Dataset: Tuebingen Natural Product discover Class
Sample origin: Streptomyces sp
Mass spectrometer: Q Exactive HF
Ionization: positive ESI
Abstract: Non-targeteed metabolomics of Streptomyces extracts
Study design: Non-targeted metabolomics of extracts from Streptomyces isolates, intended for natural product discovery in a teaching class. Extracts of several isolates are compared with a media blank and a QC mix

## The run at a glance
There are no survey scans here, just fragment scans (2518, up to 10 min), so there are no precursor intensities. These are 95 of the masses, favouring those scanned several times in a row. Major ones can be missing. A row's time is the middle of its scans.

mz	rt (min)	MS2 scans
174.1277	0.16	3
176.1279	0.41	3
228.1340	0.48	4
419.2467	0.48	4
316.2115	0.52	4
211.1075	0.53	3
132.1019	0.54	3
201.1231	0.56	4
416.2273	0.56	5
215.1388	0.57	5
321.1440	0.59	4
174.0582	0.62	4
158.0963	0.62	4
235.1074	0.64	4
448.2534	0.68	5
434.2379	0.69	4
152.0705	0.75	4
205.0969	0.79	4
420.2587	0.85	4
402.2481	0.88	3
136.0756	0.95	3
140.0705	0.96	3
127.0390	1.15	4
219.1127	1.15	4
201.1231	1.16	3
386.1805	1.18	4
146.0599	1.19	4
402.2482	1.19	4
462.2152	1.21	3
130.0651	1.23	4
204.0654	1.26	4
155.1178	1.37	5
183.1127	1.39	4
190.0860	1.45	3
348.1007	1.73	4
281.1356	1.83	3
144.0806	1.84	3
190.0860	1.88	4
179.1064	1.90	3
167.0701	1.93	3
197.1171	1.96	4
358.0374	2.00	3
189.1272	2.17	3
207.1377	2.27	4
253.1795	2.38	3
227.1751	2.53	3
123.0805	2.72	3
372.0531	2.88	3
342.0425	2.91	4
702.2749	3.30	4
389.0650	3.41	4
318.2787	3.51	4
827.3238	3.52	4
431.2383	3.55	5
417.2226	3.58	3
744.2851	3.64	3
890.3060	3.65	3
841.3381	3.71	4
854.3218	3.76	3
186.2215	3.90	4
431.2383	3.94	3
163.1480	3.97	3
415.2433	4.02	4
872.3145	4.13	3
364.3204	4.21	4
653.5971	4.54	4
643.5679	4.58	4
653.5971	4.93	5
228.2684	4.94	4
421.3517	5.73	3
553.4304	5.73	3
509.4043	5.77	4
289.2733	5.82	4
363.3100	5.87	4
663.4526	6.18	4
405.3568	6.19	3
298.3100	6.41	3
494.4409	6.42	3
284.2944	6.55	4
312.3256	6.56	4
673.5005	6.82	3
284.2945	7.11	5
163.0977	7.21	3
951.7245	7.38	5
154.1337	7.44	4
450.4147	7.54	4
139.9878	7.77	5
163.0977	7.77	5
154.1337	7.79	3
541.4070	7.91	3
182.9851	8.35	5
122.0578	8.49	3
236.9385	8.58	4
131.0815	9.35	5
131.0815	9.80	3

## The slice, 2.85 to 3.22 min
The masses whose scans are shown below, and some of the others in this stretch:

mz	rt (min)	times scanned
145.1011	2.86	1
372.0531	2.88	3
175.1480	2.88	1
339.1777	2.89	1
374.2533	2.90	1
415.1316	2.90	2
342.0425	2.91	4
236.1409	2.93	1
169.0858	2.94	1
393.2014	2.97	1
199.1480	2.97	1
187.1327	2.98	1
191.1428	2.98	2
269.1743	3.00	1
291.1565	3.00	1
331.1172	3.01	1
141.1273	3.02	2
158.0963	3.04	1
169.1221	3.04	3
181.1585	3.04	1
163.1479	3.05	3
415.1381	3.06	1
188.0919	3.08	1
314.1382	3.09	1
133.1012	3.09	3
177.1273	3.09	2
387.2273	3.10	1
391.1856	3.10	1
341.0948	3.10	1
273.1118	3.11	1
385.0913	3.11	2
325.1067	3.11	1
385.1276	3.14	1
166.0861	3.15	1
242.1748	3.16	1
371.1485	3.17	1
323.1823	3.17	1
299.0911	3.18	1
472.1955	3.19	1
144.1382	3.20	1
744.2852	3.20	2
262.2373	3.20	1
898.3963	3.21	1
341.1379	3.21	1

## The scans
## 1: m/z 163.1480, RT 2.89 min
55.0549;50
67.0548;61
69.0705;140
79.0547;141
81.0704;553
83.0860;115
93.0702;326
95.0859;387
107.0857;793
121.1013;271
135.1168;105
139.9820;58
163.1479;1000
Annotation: Composition C12H19+; not identified further.
Peaks:
- 163.1479 = C12H19+ precursor
- 135.1168 = C10H15+
- 121.1013 = C9H13+
- 107.0857 = C8H11+
- 95.0859 = C7H11+
- 93.0702 = C7H9+
- 83.0860 = C6H11+
- 81.0704 = C6H9+
- 79.0547 = C6H7+
- 69.0705 = C5H9+
- 67.0548 = C5H7+
- 55.0549 = C4H7+

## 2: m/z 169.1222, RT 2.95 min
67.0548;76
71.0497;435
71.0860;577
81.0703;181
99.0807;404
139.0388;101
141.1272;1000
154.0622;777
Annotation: Composition C10H17O2+; not identified further.
Peaks:
- 141.1272 = C9H17O+
- 99.0807 = C6H11O+
- 81.0703 = C6H9+
- 71.0860 = C5H11+
- 71.0497 = C4H7O+
- 67.0548 = C5H7+

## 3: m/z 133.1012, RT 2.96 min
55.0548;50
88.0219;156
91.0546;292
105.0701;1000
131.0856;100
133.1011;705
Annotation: Composition C10H13+; not identified further.
Peaks:
- 133.1011 = C10H13+ precursor
- 105.0701 = C8H9+
- 91.0546 = C7H7+
- 55.0548 = C4H7+

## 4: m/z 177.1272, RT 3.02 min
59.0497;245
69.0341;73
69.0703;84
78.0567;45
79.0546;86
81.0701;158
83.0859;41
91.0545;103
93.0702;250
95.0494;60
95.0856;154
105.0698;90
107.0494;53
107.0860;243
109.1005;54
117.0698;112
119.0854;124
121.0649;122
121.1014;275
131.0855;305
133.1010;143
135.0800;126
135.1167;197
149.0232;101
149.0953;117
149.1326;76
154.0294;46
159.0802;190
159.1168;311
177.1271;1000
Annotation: Composition C12H17O+; not identified further.
Peaks:
- 177.1271 = C12H17O+ precursor
- 159.1168 = C12H15+
- 149.1326 = C11H17+
- 135.1167 = C10H15+
- 135.0800 = C9H11O+
- 133.1010 = C10H13+
- 131.0855 = C10H11+
- 121.1014 = C9H13+
- 121.0649 = C8H9O+
- 119.0854 = C9H11+
- 117.0698 = C9H9+
- 109.1005 = C8H13+
- 107.0860 = C8H11+
- 107.0494 = C7H7O+
- 105.0698 = C8H9+
- 95.0856 = C7H11+
- 95.0494 = C6H7O+
- 93.0702 = C7H9+
- 91.0545 = C7H7+
- 83.0859 = C6H11+
- 81.0701 = C6H9+
- 79.0546 = C6H7+
- 69.0703 = C5H9+
- 69.0341 = C4H5O+
- 59.0497 = C3H7O+

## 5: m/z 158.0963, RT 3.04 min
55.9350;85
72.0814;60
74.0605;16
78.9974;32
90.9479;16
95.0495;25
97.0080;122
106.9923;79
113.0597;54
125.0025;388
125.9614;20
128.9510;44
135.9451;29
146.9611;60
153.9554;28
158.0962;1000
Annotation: Not annotated.

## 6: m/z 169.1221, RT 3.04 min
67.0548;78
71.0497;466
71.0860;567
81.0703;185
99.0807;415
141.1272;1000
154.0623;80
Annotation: Composition C10H17O2+; not identified further.
Peaks:
- 141.1272 = C9H17O+
- 99.0807 = C6H11O+
- 81.0703 = C6H9+
- 71.0860 = C5H11+
- 71.0497 = C4H7O+
- 67.0548 = C5H7+

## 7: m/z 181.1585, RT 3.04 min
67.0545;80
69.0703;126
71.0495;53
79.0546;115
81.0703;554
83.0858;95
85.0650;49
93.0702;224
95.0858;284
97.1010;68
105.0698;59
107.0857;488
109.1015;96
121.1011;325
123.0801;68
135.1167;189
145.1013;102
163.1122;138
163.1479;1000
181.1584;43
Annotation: Composition C12H21O+; not identified further.
Peaks:
- 181.1584 = C12H21O+ precursor
- 163.1479 = C12H19+
- 135.1167 = C10H15+
- 123.0801 = C8H11O+
- 121.1011 = C9H13+
- 109.1015 = C8H13+
- 107.0857 = C8H11+
- 97.1010 = C7H13+
- 95.0858 = C7H11+
- 93.0702 = C7H9+
- 85.0650 = C5H9O+
- 83.0858 = C6H11+
- 81.0703 = C6H9+
- 79.0546 = C6H7+
- 71.0495 = C4H7O+
- 69.0703 = C5H9+
- 67.0545 = C5H7+

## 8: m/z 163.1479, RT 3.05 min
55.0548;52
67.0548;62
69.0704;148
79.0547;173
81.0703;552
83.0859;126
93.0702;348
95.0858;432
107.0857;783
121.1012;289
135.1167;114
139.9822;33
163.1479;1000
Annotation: Composition C12H19+; not identified further.
Peaks:
- 163.1479 = C12H19+ precursor
- 135.1167 = C10H15+
- 121.1012 = C9H13+
- 107.0857 = C8H11+
- 95.0858 = C7H11+
- 93.0702 = C7H9+
- 83.0859 = C6H11+
- 81.0703 = C6H9+
- 79.0547 = C6H7+
- 69.0704 = C5H9+
- 67.0548 = C5H7+
- 55.0548 = C4H7+

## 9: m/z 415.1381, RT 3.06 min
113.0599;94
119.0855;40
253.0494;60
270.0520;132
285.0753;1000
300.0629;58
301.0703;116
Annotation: Ion C22H23O8+, likely [M+H]+ of C22H22O8; structure open.
Peaks:
- 301.0703 = C16H13O6+
- 285.0753 = C16H13O5+
- 270.0520 = C15H10O5+•
- 253.0494 = C15H9O4+
- 119.0855 = C9H11+
- 113.0599 = C6H9O2+

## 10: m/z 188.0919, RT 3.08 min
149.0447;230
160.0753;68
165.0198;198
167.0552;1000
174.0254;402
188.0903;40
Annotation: Likely siloxane background ion.

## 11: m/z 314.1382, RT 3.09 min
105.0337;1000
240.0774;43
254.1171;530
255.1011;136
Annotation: Ion C18H20NO4+, likely [M+H]+ of C18H19NO4; structure open.
Peaks:
- 255.1011 = C16H15O3+
- 254.1171 = C16H16NO2+
- 105.0337 = C7H5O+

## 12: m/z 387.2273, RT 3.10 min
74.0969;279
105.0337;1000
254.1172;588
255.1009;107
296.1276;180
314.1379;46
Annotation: Ranked ion formulas (unconfirmed): C22H31N2O4+ 0.87. Top candidate: [M+H]+ of C22H30N2O4. If C22H31N2O4+: assigned ions: 255.1009 C16H15O3+, 254.1172 C16H16NO2+, 105.0337 C7H5O+, 74.0969 C4H12N+.

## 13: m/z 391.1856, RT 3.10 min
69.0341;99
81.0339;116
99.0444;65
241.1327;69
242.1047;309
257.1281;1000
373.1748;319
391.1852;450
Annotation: Ion C20H27N2O6+, likely [M+H]+ of C20H26N2O6; structure open.
Peaks:
- 391.1852 = C20H27N2O6+ precursor
- 257.1281 = C15H17N2O2+
- 242.1047 = C14H14N2O2+•
- 99.0444 = C5H7O2+
- 81.0339 = C5H5O+
- 69.0341 = C4H5O+

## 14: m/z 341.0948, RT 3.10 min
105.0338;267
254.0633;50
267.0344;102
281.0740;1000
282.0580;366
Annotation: Precursor loses C2H4O2 to 281.0740. Ranked ion formulas (unconfirmed): C18H17N2O3S+ 0.79. Top candidate: [M+H]+ of C18H16N2O3S. If C18H17N2O3S+: fragments: 282.0580 C16H12NO2S+, 281.0740 C16H13N2OS+, 254.0633 C15H12NOS+, 105.0338 C7H5O+.

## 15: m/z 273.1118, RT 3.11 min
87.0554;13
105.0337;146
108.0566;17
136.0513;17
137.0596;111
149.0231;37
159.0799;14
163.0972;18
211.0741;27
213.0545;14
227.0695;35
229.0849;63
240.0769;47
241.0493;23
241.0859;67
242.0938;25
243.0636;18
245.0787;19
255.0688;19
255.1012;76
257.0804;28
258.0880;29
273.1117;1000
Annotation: Composition C16H17O4+; not identified further.
Peaks:
- 273.1117 = C16H17O4+ precursor
- 257.0804 = C15H13O4+
- 255.1012 = C16H15O3+
- 242.0938 = C15H14O3+•
- 241.0859 = C15H13O3+
- 213.0545 = C13H9O3+
- 159.0799 = C11H11O+
- 149.0231 = C8H5O3+
- 137.0596 = C8H9O2+
- 136.0513 = C8H8O2+•
- 108.0566 = C7H8O+•
- 105.0337 = C7H5O+

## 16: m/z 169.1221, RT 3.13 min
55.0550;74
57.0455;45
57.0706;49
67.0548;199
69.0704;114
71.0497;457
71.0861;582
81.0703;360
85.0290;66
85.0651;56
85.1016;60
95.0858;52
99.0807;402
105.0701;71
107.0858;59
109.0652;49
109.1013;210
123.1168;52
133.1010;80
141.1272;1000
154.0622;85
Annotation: Composition C10H17O2+; not identified further.
Peaks:
- 141.1272 = C9H17O+
- 133.1010 = C10H13+
- 123.1168 = C9H15+
- 109.1013 = C8H13+
- 109.0652 = C7H9O+
- 107.0858 = C8H11+
- 105.0701 = C8H9+
- 99.0807 = C6H11O+
- 95.0858 = C7H11+
- 85.1016 = C6H13+
- 85.0651 = C5H9O+
- 85.0290 = C4H5O2+
- 81.0703 = C6H9+
- 71.0861 = C5H11+
- 71.0497 = C4H7O+
- 69.0704 = C5H9+
- 67.0548 = C5H7+
- 57.0706 = C4H9+
- 55.0550 = C4H7+

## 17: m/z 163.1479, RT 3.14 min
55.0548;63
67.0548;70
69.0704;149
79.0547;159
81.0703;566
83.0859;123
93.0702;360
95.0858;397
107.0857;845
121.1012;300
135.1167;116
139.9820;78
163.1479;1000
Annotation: Composition C12H19+; not identified further.
Peaks:
- 163.1479 = C12H19+ precursor
- 135.1167 = C10H15+
- 121.1012 = C9H13+
- 107.0857 = C8H11+
- 95.0858 = C7H11+
- 93.0702 = C7H9+
- 83.0859 = C6H11+
- 81.0703 = C6H9+
- 79.0547 = C6H7+
- 69.0704 = C5H9+
- 67.0548 = C5H7+
- 55.0548 = C4H7+

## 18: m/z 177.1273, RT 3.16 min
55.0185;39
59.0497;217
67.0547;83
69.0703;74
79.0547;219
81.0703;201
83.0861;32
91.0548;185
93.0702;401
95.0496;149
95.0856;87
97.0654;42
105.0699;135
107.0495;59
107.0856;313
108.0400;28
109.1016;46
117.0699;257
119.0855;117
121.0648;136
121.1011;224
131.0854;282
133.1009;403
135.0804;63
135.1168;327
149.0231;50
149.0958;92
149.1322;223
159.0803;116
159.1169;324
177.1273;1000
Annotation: Composition C12H17O+; not identified further.
Peaks:
- 177.1273 = C12H17O+ precursor
- 159.1169 = C12H15+
- 149.1322 = C11H17+
- 149.0958 = C10H13O+
- 135.1168 = C10H15+
- 135.0804 = C9H11O+
- 133.1009 = C10H13+
- 131.0854 = C10H11+
- 121.1011 = C9H13+
- 121.0648 = C8H9O+
- 119.0855 = C9H11+
- 117.0699 = C9H9+
- 109.1016 = C8H13+
- 107.0856 = C8H11+
- 107.0495 = C7H7O+
- 105.0699 = C8H9+
- 97.0654 = C6H9O+
- 95.0856 = C7H11+
- 95.0496 = C6H7O+
- 93.0702 = C7H9+
- 91.0548 = C7H7+
- 83.0861 = C6H11+
- 81.0703 = C6H9+
- 79.0547 = C6H7+
- 69.0703 = C5H9+
- 67.0547 = C5H7+
- 59.0497 = C3H7O+
- 55.0185 = C3H3O+

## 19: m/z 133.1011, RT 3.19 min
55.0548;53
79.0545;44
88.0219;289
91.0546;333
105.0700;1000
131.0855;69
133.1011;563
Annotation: Composition C10H13+; not identified further. Class: Benzene and substituted derivatives.
Peaks:
- 133.1011 = C10H13+ precursor
- 105.0700 = C8H9+
- 91.0546 = C7H7+
- 79.0545 = C6H7+
- 55.0548 = C4H7+

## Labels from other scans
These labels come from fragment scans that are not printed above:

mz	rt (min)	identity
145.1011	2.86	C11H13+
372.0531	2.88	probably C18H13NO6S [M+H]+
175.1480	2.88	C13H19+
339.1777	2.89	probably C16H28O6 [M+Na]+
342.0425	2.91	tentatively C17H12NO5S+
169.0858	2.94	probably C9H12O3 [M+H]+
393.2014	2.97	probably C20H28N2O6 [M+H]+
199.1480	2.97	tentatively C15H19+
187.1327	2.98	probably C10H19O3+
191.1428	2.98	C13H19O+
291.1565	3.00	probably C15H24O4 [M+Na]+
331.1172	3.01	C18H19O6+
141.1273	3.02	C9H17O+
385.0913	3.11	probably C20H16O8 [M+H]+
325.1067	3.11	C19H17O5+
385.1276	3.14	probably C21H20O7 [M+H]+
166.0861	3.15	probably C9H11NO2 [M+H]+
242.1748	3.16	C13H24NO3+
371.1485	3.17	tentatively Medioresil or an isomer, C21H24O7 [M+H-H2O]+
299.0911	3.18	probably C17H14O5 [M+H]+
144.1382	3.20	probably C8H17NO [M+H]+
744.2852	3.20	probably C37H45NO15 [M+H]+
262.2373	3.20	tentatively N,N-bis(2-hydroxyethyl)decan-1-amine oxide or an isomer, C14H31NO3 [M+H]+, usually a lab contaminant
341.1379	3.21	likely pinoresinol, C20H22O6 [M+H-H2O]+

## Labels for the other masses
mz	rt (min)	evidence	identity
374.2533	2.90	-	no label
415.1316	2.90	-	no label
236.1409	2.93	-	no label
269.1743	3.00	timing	probably [M+H]+ of the molecule that gives 291.1565 (C15H24O4)
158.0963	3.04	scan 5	no label
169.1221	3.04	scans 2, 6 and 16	C10H17O2+
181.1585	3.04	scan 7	C12H21O+
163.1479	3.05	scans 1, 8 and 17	C12H19+
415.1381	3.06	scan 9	probably C22H22O8 [M+H]+
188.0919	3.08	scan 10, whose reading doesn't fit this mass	no label
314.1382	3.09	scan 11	probably C18H19NO4 [M+H]+
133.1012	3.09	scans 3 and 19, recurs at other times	C10H13+ (perhaps background, or a peak's tail)
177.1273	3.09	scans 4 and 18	C12H17O+
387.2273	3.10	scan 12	no label
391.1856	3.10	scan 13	probably C20H26N2O6 [M+H]+
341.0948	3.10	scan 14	no label
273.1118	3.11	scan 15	C16H17O4+
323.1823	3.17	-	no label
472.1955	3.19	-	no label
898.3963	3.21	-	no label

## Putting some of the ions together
- At 3.00 min, 2 masses probably come from one molecule, C15H24O4: 291.1565 [M+Na]+ and 269.1743 [M+H]+.